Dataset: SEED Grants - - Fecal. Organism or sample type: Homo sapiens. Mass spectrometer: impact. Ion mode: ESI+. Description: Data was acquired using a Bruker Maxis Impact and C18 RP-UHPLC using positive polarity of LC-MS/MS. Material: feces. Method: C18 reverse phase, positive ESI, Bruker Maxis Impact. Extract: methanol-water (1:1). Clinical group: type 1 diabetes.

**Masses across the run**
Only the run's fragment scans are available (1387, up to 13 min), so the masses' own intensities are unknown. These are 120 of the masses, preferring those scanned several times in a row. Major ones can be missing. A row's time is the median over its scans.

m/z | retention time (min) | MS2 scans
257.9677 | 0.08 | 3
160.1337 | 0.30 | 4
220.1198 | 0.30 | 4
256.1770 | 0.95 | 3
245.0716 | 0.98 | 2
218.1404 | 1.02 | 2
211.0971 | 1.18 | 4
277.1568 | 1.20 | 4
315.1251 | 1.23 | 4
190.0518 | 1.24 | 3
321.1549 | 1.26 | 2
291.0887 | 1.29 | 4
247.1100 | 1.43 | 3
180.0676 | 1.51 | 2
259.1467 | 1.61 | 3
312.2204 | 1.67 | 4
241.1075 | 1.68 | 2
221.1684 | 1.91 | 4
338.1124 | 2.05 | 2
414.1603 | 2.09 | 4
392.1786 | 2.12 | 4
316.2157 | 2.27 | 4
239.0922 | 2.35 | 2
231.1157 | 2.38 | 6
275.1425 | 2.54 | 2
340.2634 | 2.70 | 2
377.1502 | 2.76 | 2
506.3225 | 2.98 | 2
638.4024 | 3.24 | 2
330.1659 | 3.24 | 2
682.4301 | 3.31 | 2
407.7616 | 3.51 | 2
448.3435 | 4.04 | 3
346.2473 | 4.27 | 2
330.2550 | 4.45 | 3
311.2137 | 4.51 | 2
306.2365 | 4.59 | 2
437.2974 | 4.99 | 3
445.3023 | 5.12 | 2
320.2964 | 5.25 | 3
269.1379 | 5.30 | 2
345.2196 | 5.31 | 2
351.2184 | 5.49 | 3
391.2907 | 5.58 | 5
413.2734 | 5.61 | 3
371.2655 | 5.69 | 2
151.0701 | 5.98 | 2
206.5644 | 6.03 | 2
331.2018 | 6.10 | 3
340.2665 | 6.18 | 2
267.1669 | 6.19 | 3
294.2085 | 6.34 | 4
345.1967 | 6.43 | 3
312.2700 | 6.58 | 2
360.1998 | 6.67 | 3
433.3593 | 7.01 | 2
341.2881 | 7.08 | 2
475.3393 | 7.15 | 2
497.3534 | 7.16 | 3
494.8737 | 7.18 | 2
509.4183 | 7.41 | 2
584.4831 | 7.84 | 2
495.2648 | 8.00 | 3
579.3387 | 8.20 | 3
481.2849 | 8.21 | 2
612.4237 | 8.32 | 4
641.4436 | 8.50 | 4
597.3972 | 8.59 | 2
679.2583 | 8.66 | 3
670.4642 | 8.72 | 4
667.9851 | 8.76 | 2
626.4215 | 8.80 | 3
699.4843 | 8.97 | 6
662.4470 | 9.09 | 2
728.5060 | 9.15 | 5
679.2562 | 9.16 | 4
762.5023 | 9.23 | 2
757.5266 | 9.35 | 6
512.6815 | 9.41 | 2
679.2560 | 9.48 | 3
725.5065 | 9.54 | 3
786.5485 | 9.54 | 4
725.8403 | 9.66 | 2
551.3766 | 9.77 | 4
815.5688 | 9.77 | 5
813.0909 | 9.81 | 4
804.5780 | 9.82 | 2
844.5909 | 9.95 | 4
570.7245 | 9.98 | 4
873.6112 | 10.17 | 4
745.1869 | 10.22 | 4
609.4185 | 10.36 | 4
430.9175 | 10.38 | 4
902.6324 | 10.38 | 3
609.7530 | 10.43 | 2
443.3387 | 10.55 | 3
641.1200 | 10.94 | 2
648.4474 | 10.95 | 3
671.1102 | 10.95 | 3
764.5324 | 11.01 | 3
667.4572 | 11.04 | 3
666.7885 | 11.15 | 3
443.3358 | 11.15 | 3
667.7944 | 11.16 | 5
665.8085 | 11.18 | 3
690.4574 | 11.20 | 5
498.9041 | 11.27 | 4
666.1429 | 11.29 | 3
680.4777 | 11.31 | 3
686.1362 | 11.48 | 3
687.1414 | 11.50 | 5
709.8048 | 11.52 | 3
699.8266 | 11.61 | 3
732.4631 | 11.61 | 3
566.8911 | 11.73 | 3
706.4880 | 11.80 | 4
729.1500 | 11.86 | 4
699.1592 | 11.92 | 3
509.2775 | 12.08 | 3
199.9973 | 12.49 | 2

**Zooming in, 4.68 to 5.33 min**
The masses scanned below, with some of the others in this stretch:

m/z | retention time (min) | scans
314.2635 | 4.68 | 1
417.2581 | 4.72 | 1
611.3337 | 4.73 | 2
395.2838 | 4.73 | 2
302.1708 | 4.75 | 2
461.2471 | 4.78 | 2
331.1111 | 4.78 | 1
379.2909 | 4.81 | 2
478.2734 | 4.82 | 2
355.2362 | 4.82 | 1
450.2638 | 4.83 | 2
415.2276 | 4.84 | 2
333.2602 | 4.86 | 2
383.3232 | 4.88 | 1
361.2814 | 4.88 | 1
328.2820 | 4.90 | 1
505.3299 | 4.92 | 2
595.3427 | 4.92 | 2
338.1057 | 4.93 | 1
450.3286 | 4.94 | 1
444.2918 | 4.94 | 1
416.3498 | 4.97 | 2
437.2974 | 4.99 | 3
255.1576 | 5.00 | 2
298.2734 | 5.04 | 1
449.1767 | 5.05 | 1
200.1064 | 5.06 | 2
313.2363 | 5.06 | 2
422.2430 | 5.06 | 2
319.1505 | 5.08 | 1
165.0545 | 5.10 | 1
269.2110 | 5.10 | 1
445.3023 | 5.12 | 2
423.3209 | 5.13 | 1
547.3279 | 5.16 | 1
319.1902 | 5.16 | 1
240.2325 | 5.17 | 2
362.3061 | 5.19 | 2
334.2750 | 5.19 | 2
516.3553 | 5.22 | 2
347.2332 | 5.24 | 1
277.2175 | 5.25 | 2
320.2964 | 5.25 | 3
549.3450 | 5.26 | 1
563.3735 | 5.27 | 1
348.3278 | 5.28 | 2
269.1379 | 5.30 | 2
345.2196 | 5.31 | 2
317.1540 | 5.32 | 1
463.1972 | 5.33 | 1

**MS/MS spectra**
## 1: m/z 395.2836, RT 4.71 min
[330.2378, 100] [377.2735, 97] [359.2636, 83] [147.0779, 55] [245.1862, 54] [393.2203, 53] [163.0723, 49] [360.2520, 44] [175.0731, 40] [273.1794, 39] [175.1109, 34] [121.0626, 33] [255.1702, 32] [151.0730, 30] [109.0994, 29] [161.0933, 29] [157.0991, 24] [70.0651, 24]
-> Losses from the precursor: H2O to 377.2735, 2 H2O to 359.2636. Fragments with one fitting formula: 70.0651 C4H8N+.

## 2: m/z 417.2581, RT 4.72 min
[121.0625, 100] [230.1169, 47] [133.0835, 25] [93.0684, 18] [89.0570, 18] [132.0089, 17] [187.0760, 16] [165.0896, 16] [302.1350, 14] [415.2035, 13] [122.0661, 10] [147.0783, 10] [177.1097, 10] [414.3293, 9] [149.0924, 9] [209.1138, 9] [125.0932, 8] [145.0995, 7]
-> Ion formula probably C23H38NaO5+. Another ion of the same compound would help confirm this. Confidence 0.65.
Fragment ions:
m/z 165.0896 C8H14NaO2+
m/z 147.0783 C8H12NaO+
m/z 125.0932 C6H14NaO+
m/z 121.0625 C6H10NaO+

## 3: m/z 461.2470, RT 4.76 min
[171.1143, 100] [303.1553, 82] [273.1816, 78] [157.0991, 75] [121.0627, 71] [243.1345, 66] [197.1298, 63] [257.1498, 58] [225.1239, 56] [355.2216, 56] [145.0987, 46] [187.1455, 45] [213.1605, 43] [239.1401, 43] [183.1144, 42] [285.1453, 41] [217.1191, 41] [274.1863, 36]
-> Formula candidates: C25H37N2O4S+, score 0.12.

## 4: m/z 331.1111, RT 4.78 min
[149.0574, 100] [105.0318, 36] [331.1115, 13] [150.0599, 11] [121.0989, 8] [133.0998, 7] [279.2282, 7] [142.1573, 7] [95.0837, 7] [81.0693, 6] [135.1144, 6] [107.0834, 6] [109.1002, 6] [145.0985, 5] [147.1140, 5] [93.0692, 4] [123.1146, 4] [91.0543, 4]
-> Formula candidates: C11H20N2NaO8+, score 0.14.

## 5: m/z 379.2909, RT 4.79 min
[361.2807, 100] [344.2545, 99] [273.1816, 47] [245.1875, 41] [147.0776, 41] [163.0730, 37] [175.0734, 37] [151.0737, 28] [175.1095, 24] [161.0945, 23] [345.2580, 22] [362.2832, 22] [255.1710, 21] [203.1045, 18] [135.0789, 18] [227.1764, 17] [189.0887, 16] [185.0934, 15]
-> Losses from the precursor: H2O to 361.2807, H2O + NH3 to 344.2545.

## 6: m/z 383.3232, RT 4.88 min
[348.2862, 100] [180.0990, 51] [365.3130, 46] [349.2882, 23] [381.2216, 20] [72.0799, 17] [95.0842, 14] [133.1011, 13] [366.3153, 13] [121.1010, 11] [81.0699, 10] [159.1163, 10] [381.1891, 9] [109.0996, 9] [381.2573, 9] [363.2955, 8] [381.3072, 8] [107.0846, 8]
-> Ion formula probably C22H43N2O3+. This scan alone may not settle the call.

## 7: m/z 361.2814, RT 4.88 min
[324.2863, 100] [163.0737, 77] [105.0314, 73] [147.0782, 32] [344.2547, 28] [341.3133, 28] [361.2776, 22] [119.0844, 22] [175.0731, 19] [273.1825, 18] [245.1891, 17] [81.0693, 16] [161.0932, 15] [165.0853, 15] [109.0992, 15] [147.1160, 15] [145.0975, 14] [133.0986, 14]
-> Ion formula probably C22H37N2O2+. This scan alone may not settle the call. Some main peaks are unassigned, so the spectrum may be mixed.

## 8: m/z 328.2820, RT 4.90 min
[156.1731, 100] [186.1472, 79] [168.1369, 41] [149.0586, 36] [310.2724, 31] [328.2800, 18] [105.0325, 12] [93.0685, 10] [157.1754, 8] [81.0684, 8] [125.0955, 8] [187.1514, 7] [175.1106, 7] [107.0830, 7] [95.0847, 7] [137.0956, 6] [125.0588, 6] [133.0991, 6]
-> Losses from the precursor: H2O to 310.2724.

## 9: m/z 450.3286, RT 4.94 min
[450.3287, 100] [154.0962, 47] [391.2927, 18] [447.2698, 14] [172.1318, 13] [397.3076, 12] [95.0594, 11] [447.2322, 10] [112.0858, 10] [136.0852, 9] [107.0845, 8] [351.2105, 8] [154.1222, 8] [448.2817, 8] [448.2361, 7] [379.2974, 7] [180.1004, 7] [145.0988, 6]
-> Unknown.

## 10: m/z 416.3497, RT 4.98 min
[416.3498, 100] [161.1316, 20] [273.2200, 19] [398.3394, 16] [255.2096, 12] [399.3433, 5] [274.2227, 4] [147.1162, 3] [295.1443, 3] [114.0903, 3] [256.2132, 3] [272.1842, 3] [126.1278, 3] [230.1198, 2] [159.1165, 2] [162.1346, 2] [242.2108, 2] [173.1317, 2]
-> Losses from the precursor: H2O to 398.3394. Fragments with one fitting formula: 126.1278 C8H16N+. Formula candidates: C22H46N3O4+, score 0.49.

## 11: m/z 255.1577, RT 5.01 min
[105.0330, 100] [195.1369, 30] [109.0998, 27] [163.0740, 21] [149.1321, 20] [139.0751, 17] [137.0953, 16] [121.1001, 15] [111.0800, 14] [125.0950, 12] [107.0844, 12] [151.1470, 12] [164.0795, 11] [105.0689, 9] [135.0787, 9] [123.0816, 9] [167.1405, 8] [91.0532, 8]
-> Ion C14H23O4+, likely [M+H]+ of C14H22O4; structure open. This scan alone may not settle the call. Confidence 0.79.
Fragment ions:
m/z 149.1321 C11H17+
m/z 139.0751 C8H11O2+
m/z 137.0953 C9H13O+
m/z 123.0816 C8H11O+
m/z 111.0800 C7H11O+
m/z 105.0689 C8H9+
m/z 105.0330 C7H5O+
m/z 91.0532 C7H7+

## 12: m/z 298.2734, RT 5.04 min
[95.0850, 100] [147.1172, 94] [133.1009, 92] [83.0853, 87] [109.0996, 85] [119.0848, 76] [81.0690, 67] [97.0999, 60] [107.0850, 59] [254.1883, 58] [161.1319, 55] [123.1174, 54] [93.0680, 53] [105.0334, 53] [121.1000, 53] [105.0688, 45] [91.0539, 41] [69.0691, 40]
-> Ion formula probably C18H36NO2+. Confidence 0.77.
Fragment ions:
m/z 161.1319 C12H17+
m/z 147.1172 C11H15+
m/z 133.1009 C10H13+
m/z 123.1174 C9H15+
m/z 119.0848 C9H11+
m/z 107.0850 C8H11+
m/z 105.0688 C8H9+
m/z 95.0850 C7H11+
m/z 91.0539 C7H7+
m/z 83.0853 C6H11+
m/z 81.0690 C6H9+
m/z 69.0691 C5H9+

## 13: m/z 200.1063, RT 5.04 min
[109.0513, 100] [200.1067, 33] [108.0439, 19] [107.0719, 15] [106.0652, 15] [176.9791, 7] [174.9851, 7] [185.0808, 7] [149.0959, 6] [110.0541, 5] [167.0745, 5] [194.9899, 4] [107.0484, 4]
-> Ion C13H14NO+, likely [M+H]+ of C13H13NO; structure open. Confidence 0.98. Likely class: Benzene and substituted derivatives.
Fragment ions:
m/z 200.1067 C13H14NO+ precursor
m/z 108.0439 C6H6NO+ (C7H8 lost)
m/z 106.0652 C7H8N+ (C6H6O lost)

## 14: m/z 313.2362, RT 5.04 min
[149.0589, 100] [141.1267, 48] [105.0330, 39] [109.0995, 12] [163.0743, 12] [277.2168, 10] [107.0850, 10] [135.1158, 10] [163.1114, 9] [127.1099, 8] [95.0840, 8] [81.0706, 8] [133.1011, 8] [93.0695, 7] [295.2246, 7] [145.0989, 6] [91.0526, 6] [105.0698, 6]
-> Ion formula C18H33O4+; adduct and structure open. This scan alone may not settle the call.

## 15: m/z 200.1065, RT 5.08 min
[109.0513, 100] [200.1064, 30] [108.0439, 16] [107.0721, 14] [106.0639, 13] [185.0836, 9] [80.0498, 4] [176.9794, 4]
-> Tentatively 3-(4-methylanilino)phenol, Cc1ccc(Nc2cccc(O)c2)cc1 or a related isomer (C13H13NO, [M+H]+). Confidence 0.50. Likely class: Benzene and substituted derivatives.
Fragment ions:
m/z 200.1064 C13H14NO+ precursor
m/z 108.0439 C6H6NO+ (C7H8 lost)
m/z 80.0498 C5H6N+

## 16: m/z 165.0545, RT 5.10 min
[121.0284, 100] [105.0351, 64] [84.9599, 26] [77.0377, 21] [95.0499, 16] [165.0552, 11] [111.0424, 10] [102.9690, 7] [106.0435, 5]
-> Ion formula C9H9O3+; adduct and structure open. Confidence 1.00.
Fragment ions:
m/z 165.0552 C9H9O3+ precursor
m/z 121.0284 C7H5O2+ (C2H4O lost)
m/z 105.0351 C7H5O+ (C2H4O2 lost)
m/z 95.0499 C6H7O+ (C3H2O2 lost)
m/z 77.0377 C6H5+ (C3H4O3 lost)

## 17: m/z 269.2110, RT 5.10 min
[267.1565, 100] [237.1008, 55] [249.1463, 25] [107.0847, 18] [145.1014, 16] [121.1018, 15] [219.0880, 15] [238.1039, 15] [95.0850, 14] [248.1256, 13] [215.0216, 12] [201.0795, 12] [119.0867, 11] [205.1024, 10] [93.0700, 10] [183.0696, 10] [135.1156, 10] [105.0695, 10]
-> Not annotated.

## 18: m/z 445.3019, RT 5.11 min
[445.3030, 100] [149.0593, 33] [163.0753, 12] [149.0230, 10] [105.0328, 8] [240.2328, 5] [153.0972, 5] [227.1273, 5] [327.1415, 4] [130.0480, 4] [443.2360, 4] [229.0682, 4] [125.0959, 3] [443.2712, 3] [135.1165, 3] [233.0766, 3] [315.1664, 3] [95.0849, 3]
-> Ion formula probably C24H42N2NaO4+. Another ion of the same compound would help confirm this. Confidence 0.66.
Fragment ions:
m/z 445.3030 C24H42N2NaO4+ precursor
m/z 240.2328 C15H30NO+
m/z 130.0480 C3H9NNaO3+

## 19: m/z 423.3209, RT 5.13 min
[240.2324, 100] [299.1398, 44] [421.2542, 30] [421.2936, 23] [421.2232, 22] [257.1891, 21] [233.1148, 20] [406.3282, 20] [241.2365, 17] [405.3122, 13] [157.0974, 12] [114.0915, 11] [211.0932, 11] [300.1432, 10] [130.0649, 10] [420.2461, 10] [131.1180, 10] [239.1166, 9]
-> Ion formula C24H43N2O4+; adduct and structure open. This scan alone may not settle the call.

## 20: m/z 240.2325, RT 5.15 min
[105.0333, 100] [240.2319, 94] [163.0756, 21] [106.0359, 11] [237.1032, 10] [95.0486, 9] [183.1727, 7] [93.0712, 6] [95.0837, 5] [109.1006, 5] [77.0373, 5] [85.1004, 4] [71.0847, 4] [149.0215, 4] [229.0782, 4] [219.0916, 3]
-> Ion formula probably C15H30NO+.

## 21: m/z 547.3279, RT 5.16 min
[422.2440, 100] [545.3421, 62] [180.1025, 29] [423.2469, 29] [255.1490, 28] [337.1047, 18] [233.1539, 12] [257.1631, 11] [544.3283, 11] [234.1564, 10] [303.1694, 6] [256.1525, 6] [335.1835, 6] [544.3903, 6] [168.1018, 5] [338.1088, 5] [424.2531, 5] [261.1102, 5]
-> Ion C32H43N4O4+, likely [M+H]+ of C32H42N4O4; structure open. This scan alone may not settle the call. Confidence 0.74.
Fragment ions:
m/z 422.2440 C25H32N3O3+
m/z 303.1694 C17H23N2O3+
m/z 257.1631 C11H21N4O3+
m/z 180.1025 C10H14NO2+

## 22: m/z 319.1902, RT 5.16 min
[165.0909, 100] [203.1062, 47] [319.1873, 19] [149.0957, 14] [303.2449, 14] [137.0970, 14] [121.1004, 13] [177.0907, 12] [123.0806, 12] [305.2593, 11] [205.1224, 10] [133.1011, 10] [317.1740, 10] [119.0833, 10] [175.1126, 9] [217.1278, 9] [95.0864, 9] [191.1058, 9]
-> Ion C19H27O4+, likely [M+H]+ of C19H26O4; structure open. Confidence 0.90.
Fragment ions:
m/z 205.1224 C13H17O2+
m/z 203.1062 C13H15O2+
m/z 177.0907 C11H13O2+
m/z 175.1126 C12H15O+
m/z 165.0909 C10H13O2+
m/z 149.0957 C10H13O+
m/z 137.0970 C9H13O+
m/z 133.1011 C10H13+
m/z 123.0806 C8H11O+
m/z 121.1004 C9H13+
m/z 95.0864 C7H11+

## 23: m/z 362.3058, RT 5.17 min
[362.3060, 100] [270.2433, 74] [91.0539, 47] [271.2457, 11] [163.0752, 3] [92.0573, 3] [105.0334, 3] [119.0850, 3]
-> Tentatively C[N+](C)(CCCCCCCCCCCCCC(=O)O)Cc1ccccc1 or a related isomer (C23H40NO2, [M]+). Confidence 0.60.
Fragment ions:
m/z 362.3060 C23H40NO2+ precursor
m/z 270.2433 C16H32NO2+ (C7H8 lost)
m/z 163.0752 C10H11O2+
m/z 105.0334 C7H5O+
m/z 91.0539 C7H7+

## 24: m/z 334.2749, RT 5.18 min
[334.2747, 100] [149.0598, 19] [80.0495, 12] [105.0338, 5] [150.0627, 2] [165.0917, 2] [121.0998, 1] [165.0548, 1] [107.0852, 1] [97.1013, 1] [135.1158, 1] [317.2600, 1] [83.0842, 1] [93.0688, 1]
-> Ion formula C21H36NO2+; adduct and structure open. Confidence 1.00.
Structure candidates for C21H36NO2 [M]+, most likely first:
16-pyridin-1-ium-1-ylhexadecanoic acid, O=C(O)CCCCCCCCCCCCCCC[n+]1ccccc1: 0.24
not listed: 0.76
Fragment ions:
m/z 334.2747 C21H36NO2+ precursor
m/z 165.0917 C10H13O2+
m/z 149.0598 C9H9O2+
m/z 107.0852 C8H11+
m/z 105.0338 C7H5O+
m/z 97.1013 C7H13+
m/z 80.0495 C5H6N+

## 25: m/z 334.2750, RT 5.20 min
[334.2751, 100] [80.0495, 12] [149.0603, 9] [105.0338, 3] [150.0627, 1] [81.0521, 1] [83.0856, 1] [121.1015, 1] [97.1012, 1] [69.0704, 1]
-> Ion formula C21H36NO2+; adduct and structure open. Confidence 1.00.
Structure candidates for C21H36NO2 [M]+, most likely first:
16-pyridin-1-ium-1-ylhexadecanoic acid, O=C(O)CCCCCCCCCCCCCCC[n+]1ccccc1: 0.24
not listed: 0.76
Fragment ions:
m/z 334.2751 C21H36NO2+ precursor
m/z 149.0603 C9H9O2+
m/z 121.1015 C9H13+
m/z 105.0338 C7H5O+
m/z 97.1012 C7H13+
m/z 83.0856 C6H11+
m/z 80.0495 C5H6N+
m/z 69.0704 C5H9+

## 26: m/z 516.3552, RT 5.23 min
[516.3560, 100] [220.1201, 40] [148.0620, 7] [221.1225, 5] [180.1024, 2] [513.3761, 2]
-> Formula candidates: C27H50NO8+, score 0.34.

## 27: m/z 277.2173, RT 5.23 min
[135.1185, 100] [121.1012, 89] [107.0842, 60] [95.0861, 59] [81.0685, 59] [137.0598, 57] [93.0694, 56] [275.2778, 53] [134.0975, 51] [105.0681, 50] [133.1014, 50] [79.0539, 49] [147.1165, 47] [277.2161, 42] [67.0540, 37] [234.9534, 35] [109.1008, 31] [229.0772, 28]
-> Ion formula C18H29O2+; adduct and structure open. Confidence 0.98.
Fragment ions:
m/z 277.2161 C18H29O2+ precursor
m/z 147.1165 C11H15+
m/z 137.0598 C8H9O2+
m/z 135.1185 C10H15+
m/z 133.1014 C10H13+
m/z 121.1012 C9H13+
m/z 109.1008 C8H13+
m/z 95.0861 C7H11+
m/z 93.0694 C7H9+
m/z 79.0539 C6H7+
m/z 67.0540 C5H7+

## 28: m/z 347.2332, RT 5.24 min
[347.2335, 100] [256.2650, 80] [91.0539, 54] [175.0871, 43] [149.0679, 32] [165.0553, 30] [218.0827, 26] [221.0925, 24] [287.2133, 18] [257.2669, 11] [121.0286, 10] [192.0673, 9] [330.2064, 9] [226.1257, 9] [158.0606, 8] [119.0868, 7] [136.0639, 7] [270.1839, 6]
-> Ion C20H31N2O3+, likely [M+H]+ of C20H30N2O3; structure open. Confidence 0.76.
Fragment ions:
m/z 347.2335 C20H31N2O3+ precursor
m/z 330.2064 C20H28NO3+ (NH3 lost)
m/z 287.2133 C18H27N2O+ (C2H4O2 lost)
m/z 221.0925 C11H13N2O3+
m/z 218.0827 C12H12NO3+
m/z 192.0673 C10H10NO3+
m/z 175.0871 C10H11N2O+
m/z 165.0553 C9H9O3+
m/z 158.0606 C10H8NO+
m/z 121.0286 C7H5O2+
m/z 119.0868 C9H11+
m/z 91.0539 C7H7+

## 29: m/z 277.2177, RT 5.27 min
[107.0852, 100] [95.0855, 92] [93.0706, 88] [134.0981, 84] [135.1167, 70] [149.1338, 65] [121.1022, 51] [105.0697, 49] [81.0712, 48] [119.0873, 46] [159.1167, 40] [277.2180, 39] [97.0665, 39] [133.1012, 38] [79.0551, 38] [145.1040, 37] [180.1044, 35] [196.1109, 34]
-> Ion formula C18H29O2+; adduct and structure open. Confidence 1.00.
Fragment ions:
m/z 277.2180 C18H29O2+ precursor
m/z 159.1167 C12H15+
m/z 149.1338 C11H17+
m/z 145.1040 C11H13+
m/z 135.1167 C10H15+
m/z 133.1012 C10H13+
m/z 121.1022 C9H13+
m/z 119.0873 C9H11+
m/z 107.0852 C8H11+
m/z 105.0697 C8H9+
m/z 97.0665 C6H9O+
m/z 95.0855 C7H11+
m/z 93.0706 C7H9+
m/z 81.0712 C6H9+
m/z 79.0551 C6H7+

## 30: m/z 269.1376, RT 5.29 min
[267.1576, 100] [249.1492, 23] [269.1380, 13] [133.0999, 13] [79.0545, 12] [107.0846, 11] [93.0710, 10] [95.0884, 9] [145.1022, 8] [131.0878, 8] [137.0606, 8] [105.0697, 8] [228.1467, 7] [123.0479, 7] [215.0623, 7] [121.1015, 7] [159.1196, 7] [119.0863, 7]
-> Ion formula probably C14H21O5+. This scan alone may not settle the call. Some main peaks are unassigned, so the spectrum may be mixed.

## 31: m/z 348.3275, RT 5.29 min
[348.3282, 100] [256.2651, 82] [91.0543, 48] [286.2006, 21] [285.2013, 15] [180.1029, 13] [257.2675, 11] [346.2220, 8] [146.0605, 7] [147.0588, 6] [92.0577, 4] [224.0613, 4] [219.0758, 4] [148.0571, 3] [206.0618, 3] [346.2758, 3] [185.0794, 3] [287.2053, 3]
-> Formula candidates: C23H42NO+, score 0.32.

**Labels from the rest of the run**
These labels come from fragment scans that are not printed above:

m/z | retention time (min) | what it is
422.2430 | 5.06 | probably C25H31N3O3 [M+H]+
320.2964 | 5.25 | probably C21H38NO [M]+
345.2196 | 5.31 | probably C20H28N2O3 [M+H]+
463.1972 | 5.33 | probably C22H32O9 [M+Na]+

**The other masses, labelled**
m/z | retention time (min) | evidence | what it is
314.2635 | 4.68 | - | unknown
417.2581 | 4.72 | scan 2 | tentatively C23H38NaO5+
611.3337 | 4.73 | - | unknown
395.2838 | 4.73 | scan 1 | unknown
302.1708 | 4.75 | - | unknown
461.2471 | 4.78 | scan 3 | unknown
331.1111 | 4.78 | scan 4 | unknown
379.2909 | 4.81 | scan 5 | unknown
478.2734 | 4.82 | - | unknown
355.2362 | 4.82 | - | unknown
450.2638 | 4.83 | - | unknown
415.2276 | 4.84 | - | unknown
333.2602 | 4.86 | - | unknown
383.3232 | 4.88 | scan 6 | tentatively C22H43N2O3+
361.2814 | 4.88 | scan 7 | tentatively C22H37N2O2+ (the spectrum may be mixed)
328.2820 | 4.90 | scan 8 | unknown
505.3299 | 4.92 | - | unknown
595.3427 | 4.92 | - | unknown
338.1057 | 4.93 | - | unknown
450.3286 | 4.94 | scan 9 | unknown
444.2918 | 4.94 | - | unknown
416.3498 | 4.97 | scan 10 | unknown
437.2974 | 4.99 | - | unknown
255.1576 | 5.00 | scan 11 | probably C14H22O4 [M+H]+
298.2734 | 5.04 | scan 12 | tentatively C18H36NO2+
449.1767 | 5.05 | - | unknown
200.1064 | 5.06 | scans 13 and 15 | tentatively 3-(4-methylanilino)phenol or an isomer, C13H13NO [M+H]+
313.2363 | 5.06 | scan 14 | probably C18H33O4+
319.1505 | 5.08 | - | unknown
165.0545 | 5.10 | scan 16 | C9H9O3+
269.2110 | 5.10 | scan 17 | unknown
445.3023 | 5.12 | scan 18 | tentatively C24H42N2NaO4+
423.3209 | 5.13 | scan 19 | probably C24H43N2O4+
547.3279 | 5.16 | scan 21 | probably C32H42N4O4 [M+H]+
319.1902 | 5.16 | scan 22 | probably C19H26O4 [M+H]+
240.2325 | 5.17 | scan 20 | tentatively C15H30NO+
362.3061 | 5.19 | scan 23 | tentatively C[N+](C)(CCCCCCCCCCCCCC(=O)O)Cc1ccccc1 or an isomer, C23H40NO2 [M]+
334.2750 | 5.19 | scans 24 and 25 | C21H36NO2+
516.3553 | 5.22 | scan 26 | unknown
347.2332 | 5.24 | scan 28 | probably C20H30N2O3 [M+H]+
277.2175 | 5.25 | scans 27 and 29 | C18H29O2+
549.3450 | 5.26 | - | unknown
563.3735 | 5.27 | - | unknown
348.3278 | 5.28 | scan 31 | unknown
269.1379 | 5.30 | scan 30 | tentatively C14H21O5+ (the spectrum may be mixed)
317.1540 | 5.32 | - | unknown